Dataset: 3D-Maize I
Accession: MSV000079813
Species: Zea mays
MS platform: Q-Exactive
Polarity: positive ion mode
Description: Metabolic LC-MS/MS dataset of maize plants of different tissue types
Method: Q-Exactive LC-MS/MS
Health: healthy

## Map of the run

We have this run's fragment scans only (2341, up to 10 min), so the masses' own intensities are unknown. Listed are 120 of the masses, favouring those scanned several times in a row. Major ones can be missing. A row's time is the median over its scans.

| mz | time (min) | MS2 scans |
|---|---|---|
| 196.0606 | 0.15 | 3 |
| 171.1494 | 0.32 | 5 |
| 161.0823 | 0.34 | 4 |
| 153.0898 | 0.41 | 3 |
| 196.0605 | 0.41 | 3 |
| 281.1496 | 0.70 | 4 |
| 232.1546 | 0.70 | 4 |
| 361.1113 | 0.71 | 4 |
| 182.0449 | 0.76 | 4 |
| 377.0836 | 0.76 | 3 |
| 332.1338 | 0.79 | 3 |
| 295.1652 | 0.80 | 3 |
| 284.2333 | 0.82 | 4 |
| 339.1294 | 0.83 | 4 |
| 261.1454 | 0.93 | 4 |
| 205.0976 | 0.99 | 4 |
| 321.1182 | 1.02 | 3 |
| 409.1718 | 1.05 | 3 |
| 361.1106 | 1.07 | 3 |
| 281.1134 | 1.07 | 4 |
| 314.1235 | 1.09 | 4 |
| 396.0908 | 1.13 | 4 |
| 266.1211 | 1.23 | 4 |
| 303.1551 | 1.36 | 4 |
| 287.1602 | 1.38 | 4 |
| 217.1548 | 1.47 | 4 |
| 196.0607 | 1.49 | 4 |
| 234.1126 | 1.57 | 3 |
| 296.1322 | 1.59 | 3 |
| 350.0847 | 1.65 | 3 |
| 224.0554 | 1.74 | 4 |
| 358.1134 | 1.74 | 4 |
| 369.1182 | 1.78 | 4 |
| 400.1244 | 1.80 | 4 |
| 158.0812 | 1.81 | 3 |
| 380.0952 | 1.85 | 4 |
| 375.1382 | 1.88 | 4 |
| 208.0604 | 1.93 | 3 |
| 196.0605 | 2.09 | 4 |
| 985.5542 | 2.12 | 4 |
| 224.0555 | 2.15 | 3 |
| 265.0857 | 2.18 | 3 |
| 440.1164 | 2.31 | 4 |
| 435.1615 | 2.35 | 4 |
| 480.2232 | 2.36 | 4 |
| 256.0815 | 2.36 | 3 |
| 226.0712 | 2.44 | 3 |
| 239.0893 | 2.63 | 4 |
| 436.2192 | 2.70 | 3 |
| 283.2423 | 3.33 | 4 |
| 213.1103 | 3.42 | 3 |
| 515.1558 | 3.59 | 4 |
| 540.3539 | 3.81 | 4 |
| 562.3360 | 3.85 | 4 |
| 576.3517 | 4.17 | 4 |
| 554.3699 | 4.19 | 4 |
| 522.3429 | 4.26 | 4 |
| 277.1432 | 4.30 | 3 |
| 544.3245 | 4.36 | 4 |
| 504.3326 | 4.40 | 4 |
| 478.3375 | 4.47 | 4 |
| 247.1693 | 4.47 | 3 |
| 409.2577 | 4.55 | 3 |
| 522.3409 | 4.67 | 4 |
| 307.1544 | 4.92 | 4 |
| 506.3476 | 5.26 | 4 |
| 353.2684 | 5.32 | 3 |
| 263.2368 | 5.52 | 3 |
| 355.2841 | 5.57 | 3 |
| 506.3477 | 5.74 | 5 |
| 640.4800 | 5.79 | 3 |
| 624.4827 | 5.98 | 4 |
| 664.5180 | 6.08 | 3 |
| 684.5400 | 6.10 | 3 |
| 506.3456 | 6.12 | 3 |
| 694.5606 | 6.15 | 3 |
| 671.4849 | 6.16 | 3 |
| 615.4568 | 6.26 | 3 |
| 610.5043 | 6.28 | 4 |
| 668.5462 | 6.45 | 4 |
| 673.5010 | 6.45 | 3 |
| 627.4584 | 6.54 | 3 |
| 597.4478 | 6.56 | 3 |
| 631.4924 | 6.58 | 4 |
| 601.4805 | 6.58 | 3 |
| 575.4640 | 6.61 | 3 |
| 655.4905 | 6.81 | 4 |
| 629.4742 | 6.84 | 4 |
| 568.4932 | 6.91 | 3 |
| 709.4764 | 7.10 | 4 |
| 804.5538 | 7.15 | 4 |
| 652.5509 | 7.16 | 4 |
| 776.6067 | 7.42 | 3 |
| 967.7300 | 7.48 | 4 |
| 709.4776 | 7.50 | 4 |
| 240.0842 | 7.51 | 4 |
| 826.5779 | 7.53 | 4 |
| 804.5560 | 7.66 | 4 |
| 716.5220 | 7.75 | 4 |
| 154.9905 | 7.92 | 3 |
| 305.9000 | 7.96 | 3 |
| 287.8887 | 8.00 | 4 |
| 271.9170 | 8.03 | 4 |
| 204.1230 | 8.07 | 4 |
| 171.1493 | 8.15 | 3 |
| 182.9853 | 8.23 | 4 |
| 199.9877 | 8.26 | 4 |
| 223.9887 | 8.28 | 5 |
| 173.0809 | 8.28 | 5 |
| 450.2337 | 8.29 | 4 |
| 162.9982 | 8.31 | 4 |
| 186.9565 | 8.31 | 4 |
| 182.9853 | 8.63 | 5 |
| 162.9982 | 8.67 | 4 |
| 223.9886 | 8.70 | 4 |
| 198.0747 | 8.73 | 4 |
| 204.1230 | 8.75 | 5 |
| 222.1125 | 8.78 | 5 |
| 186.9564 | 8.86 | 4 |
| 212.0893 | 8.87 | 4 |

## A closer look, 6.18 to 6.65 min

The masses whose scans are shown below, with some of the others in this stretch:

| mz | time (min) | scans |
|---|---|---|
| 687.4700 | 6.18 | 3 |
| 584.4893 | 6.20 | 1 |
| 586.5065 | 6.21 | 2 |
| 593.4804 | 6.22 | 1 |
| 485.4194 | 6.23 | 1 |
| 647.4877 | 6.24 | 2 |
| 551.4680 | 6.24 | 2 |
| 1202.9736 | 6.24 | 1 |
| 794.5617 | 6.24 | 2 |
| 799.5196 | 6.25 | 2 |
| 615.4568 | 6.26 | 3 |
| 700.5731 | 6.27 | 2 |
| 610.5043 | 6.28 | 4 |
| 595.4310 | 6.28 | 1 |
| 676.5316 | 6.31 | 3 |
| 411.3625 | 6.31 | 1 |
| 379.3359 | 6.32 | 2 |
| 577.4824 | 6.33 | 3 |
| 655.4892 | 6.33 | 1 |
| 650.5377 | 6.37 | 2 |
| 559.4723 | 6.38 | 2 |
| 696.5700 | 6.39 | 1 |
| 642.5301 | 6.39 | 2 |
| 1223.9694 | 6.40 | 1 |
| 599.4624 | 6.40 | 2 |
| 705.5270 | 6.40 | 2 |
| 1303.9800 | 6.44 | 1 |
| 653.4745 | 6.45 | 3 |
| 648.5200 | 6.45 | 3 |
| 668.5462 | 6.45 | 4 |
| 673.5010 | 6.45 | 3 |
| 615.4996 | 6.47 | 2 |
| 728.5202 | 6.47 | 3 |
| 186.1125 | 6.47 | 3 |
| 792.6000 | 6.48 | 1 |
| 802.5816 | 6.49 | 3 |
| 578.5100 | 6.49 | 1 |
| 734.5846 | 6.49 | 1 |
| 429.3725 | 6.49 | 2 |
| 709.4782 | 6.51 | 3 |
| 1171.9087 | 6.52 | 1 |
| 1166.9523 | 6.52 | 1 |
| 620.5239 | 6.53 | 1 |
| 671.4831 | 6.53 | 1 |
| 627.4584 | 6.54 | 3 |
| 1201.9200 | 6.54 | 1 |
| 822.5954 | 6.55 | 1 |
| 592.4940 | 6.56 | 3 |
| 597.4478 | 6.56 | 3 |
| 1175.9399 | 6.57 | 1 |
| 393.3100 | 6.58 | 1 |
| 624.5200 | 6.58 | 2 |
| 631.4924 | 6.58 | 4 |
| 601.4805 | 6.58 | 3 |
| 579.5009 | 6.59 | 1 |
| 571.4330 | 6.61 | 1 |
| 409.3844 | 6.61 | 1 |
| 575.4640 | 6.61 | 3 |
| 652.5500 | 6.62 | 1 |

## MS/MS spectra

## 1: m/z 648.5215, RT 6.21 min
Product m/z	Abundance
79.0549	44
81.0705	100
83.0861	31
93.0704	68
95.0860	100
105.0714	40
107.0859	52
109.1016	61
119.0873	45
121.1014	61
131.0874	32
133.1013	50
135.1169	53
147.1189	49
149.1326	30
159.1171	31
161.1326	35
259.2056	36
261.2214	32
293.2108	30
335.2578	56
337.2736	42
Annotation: Tentative composition C39H70NO6+.
Peaks:
m/z 79.0549 C6H7+
m/z 81.0705 C6H9+
m/z 83.0861 C6H11+
m/z 93.0704 C7H9+
m/z 95.0860 C7H11+
m/z 107.0859 C8H11+
m/z 109.1016 C8H13+
m/z 133.1013 C10H13+
m/z 135.1169 C10H15+
m/z 149.1326 C11H17+
m/z 159.1171 C12H15+
m/z 161.1326 C12H17+
m/z 259.2056 C18H27O+
m/z 261.2214 C18H29O+
m/z 293.2108 C18H29O3+
m/z 335.2578 C21H35O3+
m/z 337.2736 C21H37O3+

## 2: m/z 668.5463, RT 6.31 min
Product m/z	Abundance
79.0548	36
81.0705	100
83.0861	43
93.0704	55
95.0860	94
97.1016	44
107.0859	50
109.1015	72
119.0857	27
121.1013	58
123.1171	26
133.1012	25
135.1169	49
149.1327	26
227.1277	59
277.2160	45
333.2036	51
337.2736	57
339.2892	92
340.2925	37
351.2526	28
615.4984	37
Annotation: Tentative composition C39H74NO7+.
Peaks:
m/z 79.0548 C6H7+
m/z 81.0705 C6H9+
m/z 83.0861 C6H11+
m/z 93.0704 C7H9+
m/z 95.0860 C7H11+
m/z 97.1016 C7H13+
m/z 107.0859 C8H11+
m/z 109.1015 C8H13+
m/z 119.0857 C9H11+
m/z 133.1012 C10H13+
m/z 135.1169 C10H15+
m/z 149.1327 C11H17+
m/z 227.1277 C12H19O4+
m/z 277.2160 C18H29O2+
m/z 337.2736 C21H37O3+
m/z 339.2892 C21H39O3+
m/z 351.2526 C21H35O4+
m/z 615.4984 C39H67O5+

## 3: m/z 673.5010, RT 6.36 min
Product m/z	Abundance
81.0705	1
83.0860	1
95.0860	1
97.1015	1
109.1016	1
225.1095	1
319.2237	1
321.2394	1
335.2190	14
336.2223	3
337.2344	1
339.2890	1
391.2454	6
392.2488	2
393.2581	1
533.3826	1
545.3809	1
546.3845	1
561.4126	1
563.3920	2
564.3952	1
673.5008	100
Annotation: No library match. No confident formula. Low-mass fragments fit 109.1016 C8H13+, 95.0860 C7H11+, 81.0705 C6H9+.

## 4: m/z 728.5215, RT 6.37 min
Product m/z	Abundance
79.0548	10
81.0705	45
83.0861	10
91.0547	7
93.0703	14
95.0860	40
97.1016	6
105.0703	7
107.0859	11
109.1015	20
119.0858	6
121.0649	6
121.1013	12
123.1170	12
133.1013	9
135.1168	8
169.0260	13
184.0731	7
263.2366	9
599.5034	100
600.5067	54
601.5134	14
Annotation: [M+NH4]+ of C40H71O8P; probably CCCCCC=CCC=CCCCCCCCC(=O)OCC(COP(=O)(O)OC)OC(=O)CCCCCCCC=CCC=CCCCCC or a near isomer.
Peaks:
m/z 79.0548 C6H7+
m/z 81.0705 C6H9+
m/z 83.0861 C6H11+
m/z 91.0547 C7H7+
m/z 93.0703 C7H9+
m/z 95.0860 C7H11+
m/z 97.1016 C7H13+
m/z 105.0703 C8H9+
m/z 107.0859 C8H11+
m/z 109.1015 C8H13+
m/z 119.0858 C9H11+
m/z 121.0649 C8H9O+
m/z 133.1013 C10H13+
m/z 135.1168 C10H15+
m/z 169.0260 C4H10O5P+
m/z 184.0731 C5H15NO4P+
m/z 263.2366 C18H31O+
m/z 599.5034 C39H67O4+

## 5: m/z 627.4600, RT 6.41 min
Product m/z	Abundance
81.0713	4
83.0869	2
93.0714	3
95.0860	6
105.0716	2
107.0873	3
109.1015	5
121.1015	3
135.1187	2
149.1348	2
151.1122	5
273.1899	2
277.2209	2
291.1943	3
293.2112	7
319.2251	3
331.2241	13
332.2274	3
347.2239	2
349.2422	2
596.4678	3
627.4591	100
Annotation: Tentative composition C37H64NaO6+.
Peaks:
m/z 95.0860 C7H11+
m/z 109.1015 C8H13+
m/z 151.1122 C10H15O+
m/z 291.1943 C16H28NaO3+
m/z 293.2112 C18H29O3+
m/z 319.2251 C18H32NaO3+
m/z 331.2241 C19H32NaO3+
m/z 347.2239 C21H31O4+
m/z 627.4591 C37H64NaO6+ precursor

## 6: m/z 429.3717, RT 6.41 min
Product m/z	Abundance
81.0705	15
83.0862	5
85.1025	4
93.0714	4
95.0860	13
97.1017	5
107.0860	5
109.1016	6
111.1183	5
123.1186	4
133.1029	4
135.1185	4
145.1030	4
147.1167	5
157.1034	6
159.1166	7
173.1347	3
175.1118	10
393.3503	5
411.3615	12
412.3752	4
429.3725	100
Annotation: Ion C29H49O2+, likely [M+H]+ of C29H48O2; structure open. Likely class: Steroids and steroid derivatives.
Possible structures for C29H48O2 [M+H]+ (probability):
0.46 CCC(CCC(C)C1CCC2C3C(=O)C=C4CC(O)CCC4(C)C3CCC12C)C(C)C
0.08 Stigmastane-3,6-dione, CCC(CCC(C)C1CCC2C3CC(=O)C4CC(=O)CCC4(C)C3CCC12C)C(C)C
0.04 CCC(CCC(C)C1CCC2C3C(C=O)=C4CC(O)CCC4(C)C3CCC12C)C(C)C
0.03 CCC(CCC(C)C1CCC2C3C(=O)C(=O)C4CCCCC4(C)C3CCC12C)C(C)C
0.39 not listed
Peaks:
m/z 81.0705 C6H9+
m/z 83.0862 C6H11+
m/z 95.0860 C7H11+
m/z 97.1017 C7H13+
m/z 107.0860 C8H11+
m/z 109.1016 C8H13+
m/z 147.1167 C11H15+
m/z 159.1166 C12H15+
m/z 175.1118 C12H15O+
m/z 411.3615 C29H47O+
m/z 429.3725 C29H49O2+ precursor

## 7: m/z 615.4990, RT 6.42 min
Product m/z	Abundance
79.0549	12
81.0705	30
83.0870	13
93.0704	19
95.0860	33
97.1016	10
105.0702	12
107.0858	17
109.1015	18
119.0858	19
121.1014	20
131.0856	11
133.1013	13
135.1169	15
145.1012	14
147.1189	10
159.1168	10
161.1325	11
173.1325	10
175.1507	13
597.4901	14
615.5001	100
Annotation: Composition C39H67O5+; not identified further. Likely class: Glycerolipids.
Peaks:
m/z 79.0549 C6H7+
m/z 81.0705 C6H9+
m/z 93.0704 C7H9+
m/z 95.0860 C7H11+
m/z 97.1016 C7H13+
m/z 105.0702 C8H9+
m/z 107.0858 C8H11+
m/z 109.1015 C8H13+
m/z 119.0858 C9H11+
m/z 131.0856 C10H11+
m/z 133.1013 C10H13+
m/z 135.1169 C10H15+
m/z 145.1012 C11H13+
m/z 159.1168 C12H15+
m/z 161.1325 C12H17+
m/z 173.1325 C13H17+
m/z 597.4901 C39H65O4+
m/z 615.5001 C39H67O5+ precursor

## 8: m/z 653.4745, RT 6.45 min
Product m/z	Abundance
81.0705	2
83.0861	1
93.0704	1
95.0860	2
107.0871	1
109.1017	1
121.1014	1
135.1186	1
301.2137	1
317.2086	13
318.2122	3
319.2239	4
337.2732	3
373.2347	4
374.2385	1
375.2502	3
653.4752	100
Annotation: Ion C39H66NaO6+, likely [M+Na]+ of C39H66O6; structure open.
Peaks:
m/z 81.0705 C6H9+
m/z 83.0861 C6H11+
m/z 93.0704 C7H9+
m/z 95.0860 C7H11+
m/z 109.1017 C8H13+
m/z 301.2137 C18H30NaO2+
m/z 317.2086 C18H30NaO3+
m/z 319.2239 C18H32NaO3+
m/z 373.2347 C21H34NaO4+
m/z 375.2502 C21H36NaO4+
m/z 653.4752 C39H66NaO6+ precursor

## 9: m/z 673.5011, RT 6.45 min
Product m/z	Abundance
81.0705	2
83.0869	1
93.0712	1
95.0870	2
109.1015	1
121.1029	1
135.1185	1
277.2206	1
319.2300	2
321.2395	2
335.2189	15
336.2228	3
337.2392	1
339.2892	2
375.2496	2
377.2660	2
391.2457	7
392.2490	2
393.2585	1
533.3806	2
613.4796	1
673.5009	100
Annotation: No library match. No confident formula. Low-mass fragments fit 109.1015 C8H13+, 81.0705 C6H9+.

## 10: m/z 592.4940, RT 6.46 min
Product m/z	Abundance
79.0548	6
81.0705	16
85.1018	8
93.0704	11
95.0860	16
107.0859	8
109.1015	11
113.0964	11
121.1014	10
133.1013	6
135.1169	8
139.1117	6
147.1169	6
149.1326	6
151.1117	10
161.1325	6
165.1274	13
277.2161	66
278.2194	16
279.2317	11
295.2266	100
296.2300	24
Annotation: Ion C36H66NO5+, likely [M+NH4]+ of C36H62O5; structure open.
Peaks:
m/z 79.0548 C6H7+
m/z 81.0705 C6H9+
m/z 85.1018 C6H13+
m/z 93.0704 C7H9+
m/z 95.0860 C7H11+
m/z 107.0859 C8H11+
m/z 109.1015 C8H13+
m/z 113.0964 C7H13O+
m/z 133.1013 C10H13+
m/z 135.1169 C10H15+
m/z 139.1117 C9H15O+
m/z 147.1169 C11H15+
m/z 149.1326 C11H17+
m/z 151.1117 C10H15O+
m/z 161.1325 C12H17+
m/z 165.1274 C11H17O+
m/z 277.2161 C18H29O2+
m/z 279.2317 C18H31O2+
m/z 295.2266 C18H31O3+

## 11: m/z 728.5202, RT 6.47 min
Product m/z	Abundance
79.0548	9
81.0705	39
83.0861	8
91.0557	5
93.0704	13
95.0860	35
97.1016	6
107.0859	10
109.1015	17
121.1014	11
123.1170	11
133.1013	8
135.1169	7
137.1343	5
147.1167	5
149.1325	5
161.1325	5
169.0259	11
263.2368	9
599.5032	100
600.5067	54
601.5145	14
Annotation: [M+NH4]+ of C40H71O8P; probably CCCCCC=CCC=CCCCCCCCC(=O)OCC(COP(=O)(O)OC)OC(=O)CCCCCCCC=CCC=CCCCCC or a near isomer.
Peaks:
m/z 79.0548 C6H7+
m/z 81.0705 C6H9+
m/z 83.0861 C6H11+
m/z 93.0704 C7H9+
m/z 95.0860 C7H11+
m/z 97.1016 C7H13+
m/z 107.0859 C8H11+
m/z 109.1015 C8H13+
m/z 133.1013 C10H13+
m/z 135.1169 C10H15+
m/z 147.1167 C11H15+
m/z 149.1325 C11H17+
m/z 161.1325 C12H17+
m/z 169.0259 C4H10O5P+
m/z 263.2368 C18H31O+
m/z 599.5032 C39H67O4+

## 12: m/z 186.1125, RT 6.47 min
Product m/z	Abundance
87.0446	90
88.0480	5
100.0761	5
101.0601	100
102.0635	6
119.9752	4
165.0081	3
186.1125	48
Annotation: Composition C9H16NO3+; not identified further.
Peaks:
m/z 87.0446 C4H7O2+
m/z 100.0761 C5H10NO+
m/z 101.0601 C5H9O2+
m/z 186.1125 C9H16NO3+ precursor

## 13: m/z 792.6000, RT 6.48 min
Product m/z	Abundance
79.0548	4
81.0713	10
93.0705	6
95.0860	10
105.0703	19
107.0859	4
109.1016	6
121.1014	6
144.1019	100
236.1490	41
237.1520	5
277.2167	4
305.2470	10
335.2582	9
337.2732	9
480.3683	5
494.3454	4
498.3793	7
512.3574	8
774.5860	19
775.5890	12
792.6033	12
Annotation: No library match. No confident formula. Low-mass fragments fit 109.1016 C8H13+, 105.0703 C8H9+, 95.0860 C7H11+, 93.0705 C7H9+.

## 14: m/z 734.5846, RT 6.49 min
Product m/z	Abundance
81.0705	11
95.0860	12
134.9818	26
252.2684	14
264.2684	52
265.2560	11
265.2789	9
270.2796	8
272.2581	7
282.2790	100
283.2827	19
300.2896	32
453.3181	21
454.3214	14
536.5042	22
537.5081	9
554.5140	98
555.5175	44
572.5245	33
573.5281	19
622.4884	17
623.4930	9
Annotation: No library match. No confident formula. Low-mass fragments fit 95.0860 C7H11+, 81.0705 C6H9+.

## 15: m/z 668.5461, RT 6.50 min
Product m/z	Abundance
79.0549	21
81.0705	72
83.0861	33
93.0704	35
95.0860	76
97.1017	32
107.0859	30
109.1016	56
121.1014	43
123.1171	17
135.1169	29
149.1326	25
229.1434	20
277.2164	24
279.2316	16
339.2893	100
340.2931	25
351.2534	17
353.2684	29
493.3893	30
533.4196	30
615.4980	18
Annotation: Tentative composition C39H74NO7+.
Peaks:
m/z 79.0549 C6H7+
m/z 81.0705 C6H9+
m/z 83.0861 C6H11+
m/z 93.0704 C7H9+
m/z 95.0860 C7H11+
m/z 97.1017 C7H13+
m/z 107.0859 C8H11+
m/z 109.1016 C8H13+
m/z 135.1169 C10H15+
m/z 149.1326 C11H17+
m/z 229.1434 C12H21O4+
m/z 277.2164 C18H29O2+
m/z 279.2316 C18H31O2+
m/z 339.2893 C21H39O3+
m/z 351.2534 C21H35O4+
m/z 353.2684 C21H37O4+
m/z 493.3893 C30H53O5+
m/z 615.4980 C39H67O5+

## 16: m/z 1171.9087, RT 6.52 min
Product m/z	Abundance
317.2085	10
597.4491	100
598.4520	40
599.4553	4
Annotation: Appears at about the same time as scan 10, and together they fit one molecule, C36H62O5, as [M+NH4]+ there and [2M+Na]+ here. The ion is then C72H124NaO10+.

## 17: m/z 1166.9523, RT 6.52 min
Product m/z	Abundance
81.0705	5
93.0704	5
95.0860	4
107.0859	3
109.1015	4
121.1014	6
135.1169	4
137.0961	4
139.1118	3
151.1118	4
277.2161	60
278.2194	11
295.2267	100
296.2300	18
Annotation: Elutes with scan 10, and the two masses fit one molecule, C36H62O5, as [M+NH4]+ there and [2M+NH4]+ here. That would make the ion C72H128NO10+.
Peaks:
m/z 81.0705 C6H9+
m/z 93.0704 C7H9+
m/z 95.0860 C7H11+
m/z 277.2161 C18H29O2+
m/z 295.2267 C18H31O3+

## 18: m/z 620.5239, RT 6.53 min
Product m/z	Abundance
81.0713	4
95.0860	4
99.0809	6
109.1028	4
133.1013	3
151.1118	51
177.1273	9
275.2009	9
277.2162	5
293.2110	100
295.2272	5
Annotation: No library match. Tentative formulas, best first: C38H70NO5+, score 0.81. The first would be C38H66O5 as [M+NH4]+. Under C38H70NO5+: fragment formulas: 295.2272 C18H31O3+, 293.2110 C18H29O3+, 277.2162 C18H29O2+, 275.2009 C18H27O2+, 177.1273 C12H17O+, 151.1118 C10H15O+, 99.0809 C6H11O+.

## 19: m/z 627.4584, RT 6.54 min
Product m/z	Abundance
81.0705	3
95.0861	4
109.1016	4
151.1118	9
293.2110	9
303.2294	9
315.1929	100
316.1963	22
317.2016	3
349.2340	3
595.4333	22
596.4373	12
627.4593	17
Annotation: Ion C37H64NaO6+, likely [M+Na]+ of C37H64O6; structure open. This scan alone may not settle the call.
Peaks:
m/z 151.1118 C10H15O+
m/z 293.2110 C18H29O3+
m/z 303.2294 C18H32NaO2+
m/z 315.1929 C18H28NaO3+
m/z 595.4333 C36H60NaO5+
m/z 627.4593 C37H64NaO6+ precursor

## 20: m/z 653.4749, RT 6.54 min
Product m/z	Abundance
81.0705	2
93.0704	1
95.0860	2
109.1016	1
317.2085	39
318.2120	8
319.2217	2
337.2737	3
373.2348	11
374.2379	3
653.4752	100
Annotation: Ion C39H66NaO6+, likely [M+Na]+ of C39H66O6; structure open.
Peaks:
m/z 81.0705 C6H9+
m/z 95.0860 C7H11+
m/z 317.2085 C18H30NaO3+
m/z 337.2737 C21H37O3+
m/z 373.2348 C21H34NaO4+
m/z 653.4752 C39H66NaO6+ precursor

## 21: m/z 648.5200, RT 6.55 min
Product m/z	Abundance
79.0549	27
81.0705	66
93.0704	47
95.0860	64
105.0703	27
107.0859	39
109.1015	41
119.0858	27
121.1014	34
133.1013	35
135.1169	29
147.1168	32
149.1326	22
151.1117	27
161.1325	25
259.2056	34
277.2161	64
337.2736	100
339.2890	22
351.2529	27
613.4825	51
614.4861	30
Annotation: Elutes with scan 8, and together they fit one molecule, C39H66O6, as [M+Na]+ there and [M+NH4]+ here. So this ion is probably C39H70NO6+.
Peaks:
m/z 79.0549 C6H7+
m/z 81.0705 C6H9+
m/z 93.0704 C7H9+
m/z 95.0860 C7H11+
m/z 105.0703 C8H9+
m/z 107.0859 C8H11+
m/z 109.1015 C8H13+
m/z 119.0858 C9H11+
m/z 133.1013 C10H13+
m/z 135.1169 C10H15+
m/z 147.1168 C11H15+
m/z 149.1326 C11H17+
m/z 151.1117 C10H15O+
m/z 161.1325 C12H17+
m/z 259.2056 C18H27O+
m/z 277.2161 C18H29O2+
m/z 337.2736 C21H37O3+
m/z 339.2890 C21H39O3+
m/z 351.2529 C21H35O4+
m/z 613.4825 C39H65O5+

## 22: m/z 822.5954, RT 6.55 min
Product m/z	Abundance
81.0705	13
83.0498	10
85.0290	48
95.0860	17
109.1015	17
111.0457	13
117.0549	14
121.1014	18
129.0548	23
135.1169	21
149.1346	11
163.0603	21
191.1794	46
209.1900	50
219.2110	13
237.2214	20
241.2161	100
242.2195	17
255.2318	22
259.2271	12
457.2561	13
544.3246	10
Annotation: Ion C43H84NO13+, likely [M+NH4]+ of C43H80O13; structure open.
Peaks:
m/z 81.0705 C6H9+
m/z 83.0498 C5H7O+
m/z 85.0290 C4H5O2+
m/z 95.0860 C7H11+
m/z 109.1015 C8H13+
m/z 117.0549 C5H9O3+
m/z 129.0548 C6H9O3+
m/z 135.1169 C10H15+
m/z 163.0603 C6H11O5+
m/z 191.1794 C14H23+
m/z 209.1900 C14H25O+
m/z 219.2110 C16H27+
m/z 237.2214 C16H29O+
m/z 241.2161 C15H29O2+
m/z 255.2318 C16H31O2+
m/z 259.2271 C15H31O3+

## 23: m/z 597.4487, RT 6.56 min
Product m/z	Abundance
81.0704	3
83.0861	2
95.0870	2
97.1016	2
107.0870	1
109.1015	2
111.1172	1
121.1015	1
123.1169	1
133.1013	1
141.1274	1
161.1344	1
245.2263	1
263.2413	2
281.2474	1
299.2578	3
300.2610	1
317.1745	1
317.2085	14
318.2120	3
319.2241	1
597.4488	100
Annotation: Elutes with scan 10, and the two masses fit one molecule, C36H62O5, as [M+NH4]+ there and [M+Na]+ here. The ion is then C36H62NaO5+.
Possible structures for C36H62O5 [M+Na]+ (probability):
0.27 CCCCCC=CCC=CCCCCCCCC(=O)OOOC(=O)CCCCCCCC=CCC=CCCCCC
0.73 not listed
Peaks:
m/z 81.0704 C6H9+
m/z 83.0861 C6H11+
m/z 97.1016 C7H13+
m/z 109.1015 C8H13+
m/z 111.1172 C8H15+
m/z 133.1013 C10H13+
m/z 141.1274 C9H17O+
m/z 245.2263 C18H29+
m/z 281.2474 C18H33O2+
m/z 299.2578 C18H35O3+
m/z 317.1745 C19H25O4+
m/z 317.2085 C18H30NaO3+
m/z 319.2241 C18H32NaO3+
m/z 597.4488 C36H62NaO5+ precursor

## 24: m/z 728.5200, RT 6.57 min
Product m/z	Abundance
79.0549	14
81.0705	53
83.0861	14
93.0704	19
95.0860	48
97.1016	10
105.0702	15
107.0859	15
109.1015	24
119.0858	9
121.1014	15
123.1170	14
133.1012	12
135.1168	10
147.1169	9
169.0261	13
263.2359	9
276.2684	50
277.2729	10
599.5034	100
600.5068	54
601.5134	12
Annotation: Tentative composition C40H75NO8P+.
Peaks:
m/z 79.0549 C6H7+
m/z 81.0705 C6H9+
m/z 83.0861 C6H11+
m/z 93.0704 C7H9+
m/z 95.0860 C7H11+
m/z 97.1016 C7H13+
m/z 105.0702 C8H9+
m/z 107.0859 C8H11+
m/z 109.1015 C8H13+
m/z 119.0858 C9H11+
m/z 133.1012 C10H13+
m/z 135.1168 C10H15+
m/z 147.1169 C11H15+
m/z 169.0261 C4H10O5P+
m/z 276.2684 C19H34N+
m/z 599.5034 C39H67O4+

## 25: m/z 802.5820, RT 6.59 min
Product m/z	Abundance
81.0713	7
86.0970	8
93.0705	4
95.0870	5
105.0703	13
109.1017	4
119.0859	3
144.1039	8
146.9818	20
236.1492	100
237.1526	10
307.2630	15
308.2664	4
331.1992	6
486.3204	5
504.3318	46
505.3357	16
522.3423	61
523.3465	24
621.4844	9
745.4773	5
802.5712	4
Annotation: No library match. No confident formula. Low-mass fragments fit 105.0703 C8H9+, 86.0970 C5H12N+.

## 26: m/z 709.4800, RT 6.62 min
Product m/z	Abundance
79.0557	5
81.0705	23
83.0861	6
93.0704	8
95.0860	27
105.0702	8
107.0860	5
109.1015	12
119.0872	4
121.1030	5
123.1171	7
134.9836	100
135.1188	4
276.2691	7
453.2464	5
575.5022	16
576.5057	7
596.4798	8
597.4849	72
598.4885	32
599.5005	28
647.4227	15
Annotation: Ion C38H71NaO8P+, likely [M+Na]+ of C38H71O8P; structure open. Likely class: Glycerophospholipids.
Possible structures for C38H71O8P [M+Na]+ (probability):
0.21 CCCCCC=CCC=CCCCCCCCC(=O)OC(COC(=O)CCCCCCCCCCCCCCC)COP(=O)(O)OC
0.04 CCCC=CCC=CCCCCCCCC(=O)OC(COC(=O)CCCCCCCCCCCCCCCCC)COP(=O)(O)OC
0.03 CCCCCC=CCC=CCCCCCCCCCC(=O)OC(COC(=O)CCCCCCCCCCCCC)COP(=O)(O)OC
0.03 CCCCCCC=CCC=CCCCCCCCC(=O)OC(COC(=O)CCCCCCCCCCCCCC)COP(=O)(O)OC
0.69 not listed
Peaks:
m/z 81.0705 C6H9+
m/z 83.0861 C6H11+
m/z 93.0704 C7H9+
m/z 95.0860 C7H11+
m/z 105.0702 C8H9+
m/z 107.0860 C8H11+
m/z 109.1015 C8H13+
m/z 134.9836 C3H4O4P+
m/z 575.5022 C35H68NaO4+
m/z 599.5005 C37H68NaO4+

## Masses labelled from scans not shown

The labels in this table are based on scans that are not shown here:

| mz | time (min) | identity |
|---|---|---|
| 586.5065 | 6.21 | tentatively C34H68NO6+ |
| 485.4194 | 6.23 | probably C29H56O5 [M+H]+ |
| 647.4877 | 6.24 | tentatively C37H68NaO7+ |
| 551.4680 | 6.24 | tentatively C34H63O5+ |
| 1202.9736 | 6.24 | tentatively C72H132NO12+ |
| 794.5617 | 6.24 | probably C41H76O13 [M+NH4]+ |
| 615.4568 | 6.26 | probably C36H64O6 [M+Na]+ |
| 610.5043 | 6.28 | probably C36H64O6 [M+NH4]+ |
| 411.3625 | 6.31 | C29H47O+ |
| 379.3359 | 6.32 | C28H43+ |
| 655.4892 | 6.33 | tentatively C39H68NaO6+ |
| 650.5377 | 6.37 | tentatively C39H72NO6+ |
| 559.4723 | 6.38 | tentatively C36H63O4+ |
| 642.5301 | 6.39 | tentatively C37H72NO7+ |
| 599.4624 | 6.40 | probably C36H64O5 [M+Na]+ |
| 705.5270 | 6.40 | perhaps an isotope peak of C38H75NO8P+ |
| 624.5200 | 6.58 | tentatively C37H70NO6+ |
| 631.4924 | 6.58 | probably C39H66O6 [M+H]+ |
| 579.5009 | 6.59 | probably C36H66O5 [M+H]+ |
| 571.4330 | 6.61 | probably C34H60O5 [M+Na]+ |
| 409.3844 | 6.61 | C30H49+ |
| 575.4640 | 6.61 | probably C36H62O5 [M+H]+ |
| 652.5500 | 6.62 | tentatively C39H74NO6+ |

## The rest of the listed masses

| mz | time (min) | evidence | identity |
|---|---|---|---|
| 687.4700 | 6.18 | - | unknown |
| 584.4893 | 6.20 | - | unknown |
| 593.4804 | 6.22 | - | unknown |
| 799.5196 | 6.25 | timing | probably [M+Na]+ of the molecule that gives 794.5617 (C41H76O13) |
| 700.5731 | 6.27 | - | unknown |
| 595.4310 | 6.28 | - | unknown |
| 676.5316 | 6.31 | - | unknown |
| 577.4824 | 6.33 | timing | probably [M+H]+ of the molecule that gives 599.4624 (C36H64O5) |
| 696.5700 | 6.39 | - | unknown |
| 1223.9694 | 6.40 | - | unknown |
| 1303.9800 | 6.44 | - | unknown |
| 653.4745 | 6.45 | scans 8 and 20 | probably C39H66O6 [M+Na]+ |
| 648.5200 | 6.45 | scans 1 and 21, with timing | probably [M+NH4]+ of the molecule that gives 653.4745 (C39H66O6) |
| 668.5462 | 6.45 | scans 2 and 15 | tentatively C39H74NO7+ |
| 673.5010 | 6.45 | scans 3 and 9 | unknown |
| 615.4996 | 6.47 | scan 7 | C39H67O5+ |
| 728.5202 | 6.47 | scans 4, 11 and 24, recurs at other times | likely CCCCCC=CCC=CCCCCCCCC(=O)OCC(COP(=O)(O)OC)OC(=O)CCCCCCCC=CCC=CCCCCC or an isomer, C40H71O8P [M+NH4]+ (perhaps background, or a peak's tail) |
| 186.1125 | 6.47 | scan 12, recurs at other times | C9H16NO3+ (perhaps background, or a peak's tail) |
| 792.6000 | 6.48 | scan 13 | unknown |
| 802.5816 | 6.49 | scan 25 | unknown |
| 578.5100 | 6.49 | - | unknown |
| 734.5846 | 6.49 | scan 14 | unknown |
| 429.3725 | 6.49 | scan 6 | probably C29H48O2 [M+H]+ |
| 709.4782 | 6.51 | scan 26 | probably C38H71O8P [M+Na]+ |
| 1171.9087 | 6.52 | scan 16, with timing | probably [2M+Na]+ of the molecule that gives 592.4940 (C36H62O5) |
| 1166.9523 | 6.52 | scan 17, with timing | probably [2M+NH4]+ of the molecule that gives 592.4940 (C36H62O5) |
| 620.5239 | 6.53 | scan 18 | unknown |
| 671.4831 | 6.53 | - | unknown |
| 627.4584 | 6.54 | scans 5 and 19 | probably C37H64O6 [M+Na]+ |
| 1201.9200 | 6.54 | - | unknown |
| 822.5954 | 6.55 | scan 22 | probably C43H80O13 [M+NH4]+ |
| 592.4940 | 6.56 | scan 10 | probably C36H62O5 [M+NH4]+ |
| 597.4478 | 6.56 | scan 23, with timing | probably [M+Na]+ of the molecule that gives 592.4940 (C36H62O5) |
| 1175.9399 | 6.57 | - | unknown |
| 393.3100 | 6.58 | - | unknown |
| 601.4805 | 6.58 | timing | probably [M+Na]+ of the molecule that gives 579.5009 (C36H66O5) |

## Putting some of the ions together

- At 6.24 min, 2 masses probably come from one molecule, C41H76O13: 794.5617 [M+NH4]+ and 799.5196 [M+Na]+.
- At 6.40 min, 2 masses probably come from one molecule, C36H64O5: 599.4624 [M+Na]+ and 577.4824 [M+H]+.
- At 6.45 min, 2 masses probably come from one molecule, C39H66O6: 653.4745 [M+Na]+ and 648.5200 [M+NH4]+.
- At 6.56 min, 4 masses probably come from one molecule, C36H62O5: 592.4940 [M+NH4]+, 597.4478 [M+Na]+, 1171.9087 [2M+Na]+ and 1166.9523 [2M+NH4]+.
- At 6.59 min, 2 masses probably come from one molecule, C36H66O5: 579.5009 [M+H]+ and 601.4805 [M+Na]+.